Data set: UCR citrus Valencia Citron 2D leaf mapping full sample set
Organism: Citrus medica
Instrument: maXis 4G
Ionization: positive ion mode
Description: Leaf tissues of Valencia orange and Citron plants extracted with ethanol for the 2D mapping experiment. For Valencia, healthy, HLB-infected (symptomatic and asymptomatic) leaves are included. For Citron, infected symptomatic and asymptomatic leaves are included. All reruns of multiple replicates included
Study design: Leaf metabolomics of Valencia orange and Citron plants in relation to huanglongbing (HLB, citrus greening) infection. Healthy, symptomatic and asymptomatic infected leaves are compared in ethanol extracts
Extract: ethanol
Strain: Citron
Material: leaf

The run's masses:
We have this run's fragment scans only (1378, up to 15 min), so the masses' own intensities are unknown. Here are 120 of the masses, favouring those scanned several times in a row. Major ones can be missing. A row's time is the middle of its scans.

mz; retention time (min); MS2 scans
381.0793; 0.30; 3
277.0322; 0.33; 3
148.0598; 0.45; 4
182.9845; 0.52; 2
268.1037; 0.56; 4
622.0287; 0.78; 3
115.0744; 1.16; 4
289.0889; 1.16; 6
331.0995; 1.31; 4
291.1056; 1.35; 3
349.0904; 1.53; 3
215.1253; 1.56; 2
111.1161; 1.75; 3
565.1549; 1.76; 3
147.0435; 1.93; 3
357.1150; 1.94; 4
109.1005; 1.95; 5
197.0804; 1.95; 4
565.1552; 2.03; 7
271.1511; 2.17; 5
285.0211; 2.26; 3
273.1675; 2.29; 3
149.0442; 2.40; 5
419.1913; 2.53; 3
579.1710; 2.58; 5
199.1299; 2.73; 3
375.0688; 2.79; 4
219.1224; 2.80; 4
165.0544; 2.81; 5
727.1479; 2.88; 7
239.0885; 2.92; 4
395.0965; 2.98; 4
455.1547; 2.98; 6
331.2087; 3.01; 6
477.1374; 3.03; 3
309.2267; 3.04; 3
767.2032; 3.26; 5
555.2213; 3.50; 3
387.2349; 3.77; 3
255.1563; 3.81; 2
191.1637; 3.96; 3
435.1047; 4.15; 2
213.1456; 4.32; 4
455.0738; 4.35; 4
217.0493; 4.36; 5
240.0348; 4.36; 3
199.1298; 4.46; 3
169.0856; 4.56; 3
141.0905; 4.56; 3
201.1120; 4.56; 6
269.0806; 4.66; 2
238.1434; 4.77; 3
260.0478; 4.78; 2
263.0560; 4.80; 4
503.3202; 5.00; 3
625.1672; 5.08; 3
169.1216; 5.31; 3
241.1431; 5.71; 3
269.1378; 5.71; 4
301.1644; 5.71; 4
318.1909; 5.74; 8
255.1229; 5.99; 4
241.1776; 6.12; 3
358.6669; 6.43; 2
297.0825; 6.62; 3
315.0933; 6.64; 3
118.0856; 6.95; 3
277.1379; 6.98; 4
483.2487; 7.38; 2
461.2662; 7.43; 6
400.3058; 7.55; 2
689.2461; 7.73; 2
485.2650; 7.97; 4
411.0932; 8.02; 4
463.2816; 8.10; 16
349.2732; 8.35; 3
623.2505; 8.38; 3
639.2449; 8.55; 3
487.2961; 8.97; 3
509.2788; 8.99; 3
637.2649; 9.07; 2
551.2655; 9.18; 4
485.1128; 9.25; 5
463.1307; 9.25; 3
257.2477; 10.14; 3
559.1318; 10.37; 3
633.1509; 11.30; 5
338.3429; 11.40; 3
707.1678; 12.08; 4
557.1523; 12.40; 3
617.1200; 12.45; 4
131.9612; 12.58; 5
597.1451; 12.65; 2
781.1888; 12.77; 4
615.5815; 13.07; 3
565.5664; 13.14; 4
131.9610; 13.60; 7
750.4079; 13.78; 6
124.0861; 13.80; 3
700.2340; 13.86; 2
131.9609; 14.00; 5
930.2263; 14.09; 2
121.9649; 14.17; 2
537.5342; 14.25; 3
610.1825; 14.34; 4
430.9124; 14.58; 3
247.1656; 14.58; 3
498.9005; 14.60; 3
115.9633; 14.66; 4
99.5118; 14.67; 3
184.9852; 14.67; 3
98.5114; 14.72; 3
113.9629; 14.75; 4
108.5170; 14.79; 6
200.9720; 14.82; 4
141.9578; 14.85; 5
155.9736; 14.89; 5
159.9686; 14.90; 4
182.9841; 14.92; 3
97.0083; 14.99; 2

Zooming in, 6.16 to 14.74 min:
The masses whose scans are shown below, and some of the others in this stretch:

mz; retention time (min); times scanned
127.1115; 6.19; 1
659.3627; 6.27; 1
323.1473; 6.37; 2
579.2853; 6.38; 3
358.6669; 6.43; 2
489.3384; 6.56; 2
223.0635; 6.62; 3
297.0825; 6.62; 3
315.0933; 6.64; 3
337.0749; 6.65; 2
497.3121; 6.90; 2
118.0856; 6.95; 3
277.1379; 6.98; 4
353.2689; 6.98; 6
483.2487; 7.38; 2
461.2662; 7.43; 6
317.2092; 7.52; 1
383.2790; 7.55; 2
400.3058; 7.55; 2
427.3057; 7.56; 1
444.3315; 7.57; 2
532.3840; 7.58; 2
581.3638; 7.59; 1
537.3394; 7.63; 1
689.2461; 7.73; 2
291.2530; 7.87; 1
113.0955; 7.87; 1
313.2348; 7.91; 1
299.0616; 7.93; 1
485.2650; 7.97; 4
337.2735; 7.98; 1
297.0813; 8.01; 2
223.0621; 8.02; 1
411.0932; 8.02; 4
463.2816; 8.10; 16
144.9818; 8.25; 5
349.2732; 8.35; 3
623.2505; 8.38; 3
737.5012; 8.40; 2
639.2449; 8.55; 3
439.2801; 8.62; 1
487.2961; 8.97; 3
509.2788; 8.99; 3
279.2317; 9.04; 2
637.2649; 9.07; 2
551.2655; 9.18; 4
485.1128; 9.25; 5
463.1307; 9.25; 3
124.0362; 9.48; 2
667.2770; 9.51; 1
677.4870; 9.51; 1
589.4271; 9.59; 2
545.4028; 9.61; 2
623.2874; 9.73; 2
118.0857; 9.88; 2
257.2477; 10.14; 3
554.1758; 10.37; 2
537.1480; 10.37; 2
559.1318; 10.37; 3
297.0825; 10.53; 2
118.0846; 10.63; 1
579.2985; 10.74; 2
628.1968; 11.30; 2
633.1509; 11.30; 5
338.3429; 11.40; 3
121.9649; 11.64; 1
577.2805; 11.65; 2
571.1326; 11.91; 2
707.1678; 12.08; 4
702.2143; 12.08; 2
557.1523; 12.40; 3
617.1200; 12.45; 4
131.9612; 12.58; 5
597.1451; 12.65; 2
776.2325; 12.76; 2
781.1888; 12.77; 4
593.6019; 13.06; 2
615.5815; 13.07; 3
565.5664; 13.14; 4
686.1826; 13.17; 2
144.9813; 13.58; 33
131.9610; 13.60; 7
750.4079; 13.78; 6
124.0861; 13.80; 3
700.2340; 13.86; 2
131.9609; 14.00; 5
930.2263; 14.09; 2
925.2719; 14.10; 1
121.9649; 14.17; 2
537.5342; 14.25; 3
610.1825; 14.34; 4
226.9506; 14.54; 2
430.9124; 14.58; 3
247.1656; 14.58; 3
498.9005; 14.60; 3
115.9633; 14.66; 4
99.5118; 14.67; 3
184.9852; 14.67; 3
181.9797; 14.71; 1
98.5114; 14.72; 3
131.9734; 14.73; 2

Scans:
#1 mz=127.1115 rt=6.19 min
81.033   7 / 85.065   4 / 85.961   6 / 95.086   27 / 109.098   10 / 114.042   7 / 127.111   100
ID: Composition C8H15O+; not identified further. Class: Organooxygen compounds.
Fragment ions:
- m/z 85.065 C5H9O+
- m/z 95.086 C7H11+
- m/z 127.111 C8H15O+ (precursor)

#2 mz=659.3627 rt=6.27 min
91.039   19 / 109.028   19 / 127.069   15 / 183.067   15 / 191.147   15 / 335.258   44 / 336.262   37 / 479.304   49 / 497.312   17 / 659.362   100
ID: Best ion formula, uncertain: C33H55O13+.

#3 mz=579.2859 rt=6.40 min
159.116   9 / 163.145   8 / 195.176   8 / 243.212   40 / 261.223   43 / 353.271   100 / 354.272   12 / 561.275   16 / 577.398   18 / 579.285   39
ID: Best ion formula, uncertain: C27H47O11S+. A better scan would help confirm this.

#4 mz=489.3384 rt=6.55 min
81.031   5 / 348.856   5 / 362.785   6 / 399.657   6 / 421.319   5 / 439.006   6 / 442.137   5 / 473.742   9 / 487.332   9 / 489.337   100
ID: Best ion formula, uncertain: C24H50NaO8+. This ion alone may not settle the call.

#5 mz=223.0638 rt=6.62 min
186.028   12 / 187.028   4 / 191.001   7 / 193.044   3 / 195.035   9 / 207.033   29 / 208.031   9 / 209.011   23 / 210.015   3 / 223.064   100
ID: Reads as siloxane background ion. A better scan would help confirm this.

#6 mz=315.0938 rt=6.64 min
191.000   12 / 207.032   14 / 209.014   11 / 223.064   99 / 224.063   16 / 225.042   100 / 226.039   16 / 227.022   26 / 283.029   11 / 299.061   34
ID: Reads as siloxane background ion.

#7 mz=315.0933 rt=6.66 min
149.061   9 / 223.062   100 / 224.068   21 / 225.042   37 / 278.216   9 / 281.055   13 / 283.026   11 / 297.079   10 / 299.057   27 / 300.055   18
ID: Reads as siloxane background ion. A better scan would help confirm this.

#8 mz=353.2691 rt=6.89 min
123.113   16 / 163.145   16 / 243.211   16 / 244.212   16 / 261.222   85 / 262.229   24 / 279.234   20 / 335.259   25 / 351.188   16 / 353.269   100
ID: Tentatively the lipid MG 18:3 (C21H36O4, [M+H]+).
Fragment ions:
- m/z 243.211 C18H27+
- m/z 261.222 C18H29O+
- m/z 335.259 C21H35O3+
- m/z 353.269 C21H37O4+ (precursor)

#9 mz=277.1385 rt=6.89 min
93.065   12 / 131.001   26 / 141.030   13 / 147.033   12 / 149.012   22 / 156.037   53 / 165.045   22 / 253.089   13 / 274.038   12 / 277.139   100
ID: Formula: undetermined. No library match.

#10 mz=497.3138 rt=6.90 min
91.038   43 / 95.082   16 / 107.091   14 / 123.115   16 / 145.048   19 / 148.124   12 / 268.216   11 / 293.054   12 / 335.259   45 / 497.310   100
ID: Best ion formula, uncertain: C27H45O8+. A better scan would help confirm this.
Fragment ions:
- m/z 91.038 C3H7O3+
- m/z 145.048 C6H9O4+
- m/z 335.259 C21H35O3+
- m/z 497.310 C27H45O8+ (precursor)

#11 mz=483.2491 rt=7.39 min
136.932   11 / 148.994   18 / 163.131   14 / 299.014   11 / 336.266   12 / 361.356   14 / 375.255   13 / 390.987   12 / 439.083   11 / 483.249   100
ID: Best ion formula, uncertain: C23H41NaO7P+. This ion alone may not settle the call.

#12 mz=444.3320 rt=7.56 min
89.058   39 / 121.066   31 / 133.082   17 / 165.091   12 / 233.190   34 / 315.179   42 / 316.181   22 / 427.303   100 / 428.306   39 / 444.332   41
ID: Likely CC(C)(C)CC(C)(C)c1ccc(OCCOCCOCCOCCOCCO)cc1 (C24H42O6, [M+NH4]+). Class: Benzene and substituted derivatives.
Structure candidates for C24H42O6 [M+NH4]+, most likely first:
- 0.72 CC(C)(C)CC(C)(C)c1ccc(OCCOCCOCCOCCOCCO)cc1
- 0.05 CCCCCC(C)(C)c1ccc(OCCOCCOCCOCCOCCO)cc1
- 0.23 other
Fragment ions:
- m/z 121.066 C8H9O+
- m/z 165.091 C10H13O2+
- m/z 233.190 C16H25O+ (piece *CCOc1ccc(C(C)(C)CC(C)(C)C)cc1)
- m/z 315.179 C16H27O6+ (piece *c1ccc(OCCOCCOCCOCCOCCO)cc1)
- m/z 427.303 C24H43O6+
- m/z 444.332 C24H46NO6+ (precursor)

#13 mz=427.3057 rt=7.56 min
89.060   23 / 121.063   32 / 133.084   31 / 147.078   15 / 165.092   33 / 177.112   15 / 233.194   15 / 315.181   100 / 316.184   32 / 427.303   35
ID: Appears at about the same time as scan 12, and the two masses fit one molecule, C24H42O6, as [M+NH4]+ there and [M+H]+ here. That would make the ion C24H43O6+.
Structure candidates for C24H42O6 [M+H]+, most likely first:
- 0.21 CCCCC(CCC)OCCOCCOCCOCCOCCOc1ccccc1
- 0.14 CC(C)(C)CC(C)(C)c1ccc(OCCOCCOCCOCCOCCO)cc1
- 0.06 CCCCCCCCc1ccc(OCCOCCOCCOCCOCCO)cc1
- 0.06 CCCCCCCCOCCOCCOCCOCCOCCOc1ccccc1
- 0.04 CCCCCC(C)(C)c1ccc(OCCOCCOCCOCCOCCO)cc1
- 0.49 other
Fragment ions:
- m/z 121.063 C8H9O+
- m/z 165.092 C10H13O2+
- m/z 315.181 C16H27O6+
- m/z 427.303 C24H43O6+ (precursor)

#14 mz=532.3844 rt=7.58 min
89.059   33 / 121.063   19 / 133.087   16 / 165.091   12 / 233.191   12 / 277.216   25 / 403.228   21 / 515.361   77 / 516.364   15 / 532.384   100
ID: Composition C28H54NO8+; not identified further. Class: Benzene and substituted derivatives.
Fragment ions:
- m/z 121.063 C8H9O+
- m/z 165.091 C10H13O2+
- m/z 233.191 C16H25O+
- m/z 277.216 C18H29O2+
- m/z 515.361 C28H51O8+
- m/z 532.384 C28H54NO8+ (precursor)

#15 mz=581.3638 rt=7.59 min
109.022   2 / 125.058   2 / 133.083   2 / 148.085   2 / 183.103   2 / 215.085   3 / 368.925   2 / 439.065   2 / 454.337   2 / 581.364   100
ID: Best ion formula, uncertain: C30H54NaO9+. This ion alone may not settle the call.

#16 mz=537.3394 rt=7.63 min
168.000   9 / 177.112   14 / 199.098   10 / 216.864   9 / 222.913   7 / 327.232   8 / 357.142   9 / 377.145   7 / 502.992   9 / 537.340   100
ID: Composition C28H50NaO8+; not identified further. This ion alone may not settle the call.

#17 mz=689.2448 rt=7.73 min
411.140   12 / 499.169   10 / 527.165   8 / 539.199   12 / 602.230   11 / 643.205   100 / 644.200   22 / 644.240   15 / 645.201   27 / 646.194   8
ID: Neutral losses: C2H6O to 643.205. Candidate ion formulas, none certain: C38H38N2NaO9+, score 0.09. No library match.

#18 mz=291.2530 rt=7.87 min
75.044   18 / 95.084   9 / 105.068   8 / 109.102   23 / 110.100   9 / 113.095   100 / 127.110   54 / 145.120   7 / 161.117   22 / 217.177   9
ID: Tentatively Luperox 101, CC(C)(C)OOC(C)(C)CCC(C)(C)OOC(C)(C)C (C16H34O4, [M+H]+). A better scan would help confirm this.
Structure candidates for C16H34O4 [M+H]+, most likely first:
- 0.55 Luperox 101, CC(C)(C)OOC(C)(C)CCC(C)(C)OOC(C)(C)C
- 0.45 other
Fragment ions:
- m/z 75.044 C3H7O2+
- m/z 105.068 C8H9+
- m/z 113.095 C7H13O+
- m/z 161.117 C8H17O3+

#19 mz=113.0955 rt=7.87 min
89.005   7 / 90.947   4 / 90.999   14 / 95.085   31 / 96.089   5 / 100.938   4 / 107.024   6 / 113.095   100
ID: Composition C7H13O+; not identified further. A better scan would help confirm this.

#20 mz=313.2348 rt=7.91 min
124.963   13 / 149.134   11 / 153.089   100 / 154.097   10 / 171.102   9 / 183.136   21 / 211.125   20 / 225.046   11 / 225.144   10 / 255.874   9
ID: Elutes with scan 18, and the two masses fit one molecule, C16H34O4, as [M+H]+ there and [M+Na]+ here. Going by this scan only: Best ion formula, uncertain: C18H33O4+. A better scan would help confirm this. Some main peaks are unassigned, so the spectrum may be mixed.

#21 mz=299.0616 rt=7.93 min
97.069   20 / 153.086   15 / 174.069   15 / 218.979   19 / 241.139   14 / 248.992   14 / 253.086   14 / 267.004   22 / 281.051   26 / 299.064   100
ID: Neutral losses: H2O to 281.051. Formula: undetermined. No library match.

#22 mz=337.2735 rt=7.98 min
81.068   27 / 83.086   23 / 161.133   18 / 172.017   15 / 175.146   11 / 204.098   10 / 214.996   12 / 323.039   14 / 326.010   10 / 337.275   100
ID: Composition C21H37O3+; not identified further.

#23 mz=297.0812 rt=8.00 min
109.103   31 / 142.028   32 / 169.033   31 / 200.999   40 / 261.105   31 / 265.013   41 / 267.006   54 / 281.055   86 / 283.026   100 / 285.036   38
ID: Neutral losses: HCl to 261.105. Formula: undetermined. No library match.

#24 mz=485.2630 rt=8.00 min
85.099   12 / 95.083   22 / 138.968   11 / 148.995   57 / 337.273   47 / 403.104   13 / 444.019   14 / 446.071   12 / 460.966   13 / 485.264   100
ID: Best ion formula, uncertain: C23H43NaO7P+.

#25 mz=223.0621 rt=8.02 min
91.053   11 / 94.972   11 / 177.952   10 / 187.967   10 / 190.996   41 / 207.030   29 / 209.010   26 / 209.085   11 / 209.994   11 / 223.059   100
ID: Reads as siloxane background ion. A better scan would help confirm this.

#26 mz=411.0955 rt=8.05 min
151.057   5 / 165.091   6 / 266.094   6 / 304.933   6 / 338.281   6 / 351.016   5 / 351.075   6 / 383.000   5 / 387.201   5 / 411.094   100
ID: Best ion formula, uncertain: C22H16N2NaO5+. A better scan would help confirm this.

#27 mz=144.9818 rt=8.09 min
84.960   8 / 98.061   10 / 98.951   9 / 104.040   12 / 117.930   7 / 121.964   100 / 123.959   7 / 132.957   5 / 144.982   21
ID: Best ion formula, uncertain: C2H7ClO3P+. A better scan would help confirm this. Some main peaks are unassigned, so the spectrum may be mixed.

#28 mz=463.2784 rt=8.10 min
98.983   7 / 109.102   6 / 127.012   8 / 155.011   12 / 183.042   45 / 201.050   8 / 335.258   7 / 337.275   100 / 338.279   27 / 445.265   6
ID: Best ion formula, uncertain: C23H44O7P+.
Structure candidates for C23H43O7P [M+H]+, most likely first:
- 0.21 CCCCCC=CCC=CCCCCCCCC(=O)OCC(O)COP(=O)(O)OCC
- 0.79 other
Fragment ions:
- m/z 98.983 H4O4P+
- m/z 201.050 C5H14O6P+
- m/z 335.258 C21H35O3+
- m/z 337.275 C21H37O3+

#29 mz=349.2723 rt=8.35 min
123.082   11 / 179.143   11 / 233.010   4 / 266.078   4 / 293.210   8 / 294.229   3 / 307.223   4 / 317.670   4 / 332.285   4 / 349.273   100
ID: Best ion formula, uncertain: C22H37O3+.

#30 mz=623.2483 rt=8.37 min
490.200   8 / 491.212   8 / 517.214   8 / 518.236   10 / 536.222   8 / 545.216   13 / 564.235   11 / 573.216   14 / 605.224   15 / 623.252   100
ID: Best ion formula, uncertain: C35H35N4O7+. A better scan would help confirm this.
Fragment ions:
- m/z 517.214 C33H29N2O4+
- m/z 545.216 C33H29N4O4+
- m/z 573.216 C34H29N4O5+
- m/z 623.252 C35H35N4O7+ (precursor)

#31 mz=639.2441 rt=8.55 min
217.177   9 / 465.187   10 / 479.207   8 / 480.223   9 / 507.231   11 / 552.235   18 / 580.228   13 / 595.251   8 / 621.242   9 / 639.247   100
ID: Best ion formula, uncertain: C35H35N4O8+. This spectrum alone may not be enough to confirm it.
Fragment ions:
- m/z 507.231 C32H31N2O4+
- m/z 595.251 C34H35N4O6+
- m/z 639.247 C35H35N4O8+ (precursor)

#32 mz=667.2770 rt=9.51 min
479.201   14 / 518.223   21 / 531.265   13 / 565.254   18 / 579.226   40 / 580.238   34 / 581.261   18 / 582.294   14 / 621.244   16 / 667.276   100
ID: Formula: undetermined. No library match.

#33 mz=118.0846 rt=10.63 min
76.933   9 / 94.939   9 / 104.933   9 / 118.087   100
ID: Best ion formula, uncertain: C5H12NO2+.

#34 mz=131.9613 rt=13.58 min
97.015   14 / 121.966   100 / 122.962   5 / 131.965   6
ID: Reads as inorganic or metal-containing ion. A better scan would help confirm this.

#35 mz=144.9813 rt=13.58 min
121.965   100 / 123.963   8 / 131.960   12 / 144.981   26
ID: Reads as inorganic or metal-containing ion.

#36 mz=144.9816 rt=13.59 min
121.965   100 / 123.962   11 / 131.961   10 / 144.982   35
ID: Reads as inorganic or metal-containing ion.

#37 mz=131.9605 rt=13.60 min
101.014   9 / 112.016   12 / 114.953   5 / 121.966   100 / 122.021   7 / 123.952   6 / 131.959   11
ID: Reads as inorganic or metal-containing ion. A better scan would help confirm this.

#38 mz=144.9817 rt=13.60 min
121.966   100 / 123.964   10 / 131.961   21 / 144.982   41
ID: Reads as inorganic or metal-containing ion.

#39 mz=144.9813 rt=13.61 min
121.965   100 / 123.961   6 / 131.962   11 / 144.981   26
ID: Reads as inorganic or metal-containing ion.

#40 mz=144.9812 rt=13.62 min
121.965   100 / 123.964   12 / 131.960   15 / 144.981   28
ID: Reads as inorganic or metal-containing ion.

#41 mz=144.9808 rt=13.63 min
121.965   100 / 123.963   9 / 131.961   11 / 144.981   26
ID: Reads as inorganic or metal-containing ion.

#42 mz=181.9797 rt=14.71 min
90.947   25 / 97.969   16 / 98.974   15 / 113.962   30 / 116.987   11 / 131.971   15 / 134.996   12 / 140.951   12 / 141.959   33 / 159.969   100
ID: Reads as inorganic or metal-containing ion. A better scan would help confirm this.

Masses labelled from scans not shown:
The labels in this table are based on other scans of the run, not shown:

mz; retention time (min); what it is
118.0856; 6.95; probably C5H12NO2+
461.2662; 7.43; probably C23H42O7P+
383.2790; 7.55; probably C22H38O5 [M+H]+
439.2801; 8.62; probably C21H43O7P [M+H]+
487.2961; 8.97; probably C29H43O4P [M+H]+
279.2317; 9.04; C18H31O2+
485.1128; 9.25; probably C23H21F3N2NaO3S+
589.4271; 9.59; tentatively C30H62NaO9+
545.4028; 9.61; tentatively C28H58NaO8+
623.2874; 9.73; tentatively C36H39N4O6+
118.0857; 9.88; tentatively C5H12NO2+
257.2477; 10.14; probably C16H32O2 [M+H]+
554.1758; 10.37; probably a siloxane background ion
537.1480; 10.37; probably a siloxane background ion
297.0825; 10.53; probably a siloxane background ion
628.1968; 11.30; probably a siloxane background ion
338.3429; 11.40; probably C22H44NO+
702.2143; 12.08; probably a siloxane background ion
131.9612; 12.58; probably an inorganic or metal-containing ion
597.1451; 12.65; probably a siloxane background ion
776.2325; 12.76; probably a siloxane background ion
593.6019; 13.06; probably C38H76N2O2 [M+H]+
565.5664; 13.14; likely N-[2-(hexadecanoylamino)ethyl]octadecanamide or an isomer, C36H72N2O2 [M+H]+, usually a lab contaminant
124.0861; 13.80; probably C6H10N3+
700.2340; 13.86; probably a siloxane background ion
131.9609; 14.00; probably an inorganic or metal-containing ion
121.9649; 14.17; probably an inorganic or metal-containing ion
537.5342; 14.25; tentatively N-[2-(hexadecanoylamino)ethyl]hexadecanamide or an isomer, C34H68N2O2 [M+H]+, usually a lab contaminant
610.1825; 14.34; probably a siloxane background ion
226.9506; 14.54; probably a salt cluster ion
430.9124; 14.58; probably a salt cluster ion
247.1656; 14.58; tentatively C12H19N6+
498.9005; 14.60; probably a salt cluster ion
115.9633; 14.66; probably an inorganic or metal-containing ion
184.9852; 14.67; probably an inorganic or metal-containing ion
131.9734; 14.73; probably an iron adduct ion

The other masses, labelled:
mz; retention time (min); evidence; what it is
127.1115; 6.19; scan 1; C8H15O+
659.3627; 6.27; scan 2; tentatively C33H55O13+
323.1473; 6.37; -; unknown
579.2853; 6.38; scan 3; tentatively C27H47O11S+
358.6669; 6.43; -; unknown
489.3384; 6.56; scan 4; tentatively C24H50NaO8+
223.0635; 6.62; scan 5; probably a siloxane background ion
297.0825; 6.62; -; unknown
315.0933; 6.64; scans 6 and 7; probably a siloxane background ion
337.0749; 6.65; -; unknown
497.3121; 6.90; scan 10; tentatively C27H45O8+
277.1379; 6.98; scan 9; unknown
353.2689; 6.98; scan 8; tentatively MG 18:3, C21H36O4 [M+H]+
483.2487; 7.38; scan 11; tentatively C23H41NaO7P+
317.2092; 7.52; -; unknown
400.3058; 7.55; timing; probably [M+NH4]+ of the molecule that gives 383.2790 (C22H38O5)
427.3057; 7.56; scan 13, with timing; probably [M+H]+ of the molecule that gives 444.3315 (likely CC(C)(C)CC(C)(C)c1ccc(OCCOCCOCCOCCOCCO)cc1), usually a lab contaminant
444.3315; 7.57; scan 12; likely CC(C)(C)CC(C)(C)c1ccc(OCCOCCOCCOCCOCCO)cc1, C24H42O6 [M+NH4]+, usually a lab contaminant
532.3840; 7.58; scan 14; C28H54NO8+, in a PEG-type series, so probably a contaminant
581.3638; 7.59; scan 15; tentatively C30H54NaO9+
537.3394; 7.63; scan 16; probably C28H50NaO8+
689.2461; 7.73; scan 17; unknown
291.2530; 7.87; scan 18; tentatively Luperox 101, C16H34O4 [M+H]+, usually a lab contaminant
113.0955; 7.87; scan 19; probably C7H13O+
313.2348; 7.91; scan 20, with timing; tentatively C18H33O4+ (the spectrum may be mixed), though it may just be [M+Na]+ of the molecule that gives 291.2530 (tentatively Luperox 101), usually a lab contaminant
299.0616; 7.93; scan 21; unknown
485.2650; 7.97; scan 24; tentatively C23H43NaO7P+
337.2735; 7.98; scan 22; probably C21H37O3+
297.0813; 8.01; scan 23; unknown
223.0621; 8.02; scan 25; probably a siloxane background ion
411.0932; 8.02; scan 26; tentatively C22H16N2NaO5+
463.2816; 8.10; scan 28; tentatively C23H44O7P+
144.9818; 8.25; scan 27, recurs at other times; tentatively C2H7ClO3P+ (the spectrum may be mixed) (perhaps background, or a peak's tail)
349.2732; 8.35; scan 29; tentatively C22H37O3+
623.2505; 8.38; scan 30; tentatively C35H35N4O7+
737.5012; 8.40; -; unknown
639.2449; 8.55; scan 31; tentatively C35H35N4O8+
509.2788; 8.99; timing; probably [M+Na]+ of the molecule that gives 487.2961 (C29H43O4P)
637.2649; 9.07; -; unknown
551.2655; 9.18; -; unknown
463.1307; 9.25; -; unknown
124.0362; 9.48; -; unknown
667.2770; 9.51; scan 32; unknown
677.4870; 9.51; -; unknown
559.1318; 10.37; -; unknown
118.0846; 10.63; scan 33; tentatively C5H12NO2+
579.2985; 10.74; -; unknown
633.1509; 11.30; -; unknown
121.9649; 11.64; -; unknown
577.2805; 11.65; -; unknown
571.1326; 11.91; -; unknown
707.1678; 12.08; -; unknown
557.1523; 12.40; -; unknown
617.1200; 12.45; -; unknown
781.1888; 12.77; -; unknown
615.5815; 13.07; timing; probably [M+Na]+ of the molecule that gives 593.6019 (C38H76N2O2)
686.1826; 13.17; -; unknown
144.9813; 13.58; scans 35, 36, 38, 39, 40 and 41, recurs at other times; probably an inorganic or metal-containing ion (perhaps background, or a peak's tail)
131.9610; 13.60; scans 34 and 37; probably an inorganic or metal-containing ion
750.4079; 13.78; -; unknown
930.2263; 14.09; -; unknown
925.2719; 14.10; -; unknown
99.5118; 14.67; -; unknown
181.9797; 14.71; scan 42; probably an inorganic or metal-containing ion
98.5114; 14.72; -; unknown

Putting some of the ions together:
- At 7.55 min, 2 masses probably come from one molecule, C22H38O5: 383.2790 [M+H]+ and 400.3058 [M+NH4]+.
- At 7.57 min, 2 masses probably come from one molecule, likely CC(C)(C)CC(C)(C)c1ccc(OCCOCCOCCOCCOCCO)cc1 (C24H42O6), usually a lab contaminant: 444.3315 [M+NH4]+ and 427.3057 [M+H]+.
- At 8.97 min, 2 masses probably come from one molecule, C29H43O4P: 487.2961 [M+H]+ and 509.2788 [M+Na]+.
- At 13.06 min, 2 masses probably come from one molecule, C38H76N2O2: 593.6019 [M+H]+ and 615.5815 [M+Na]+.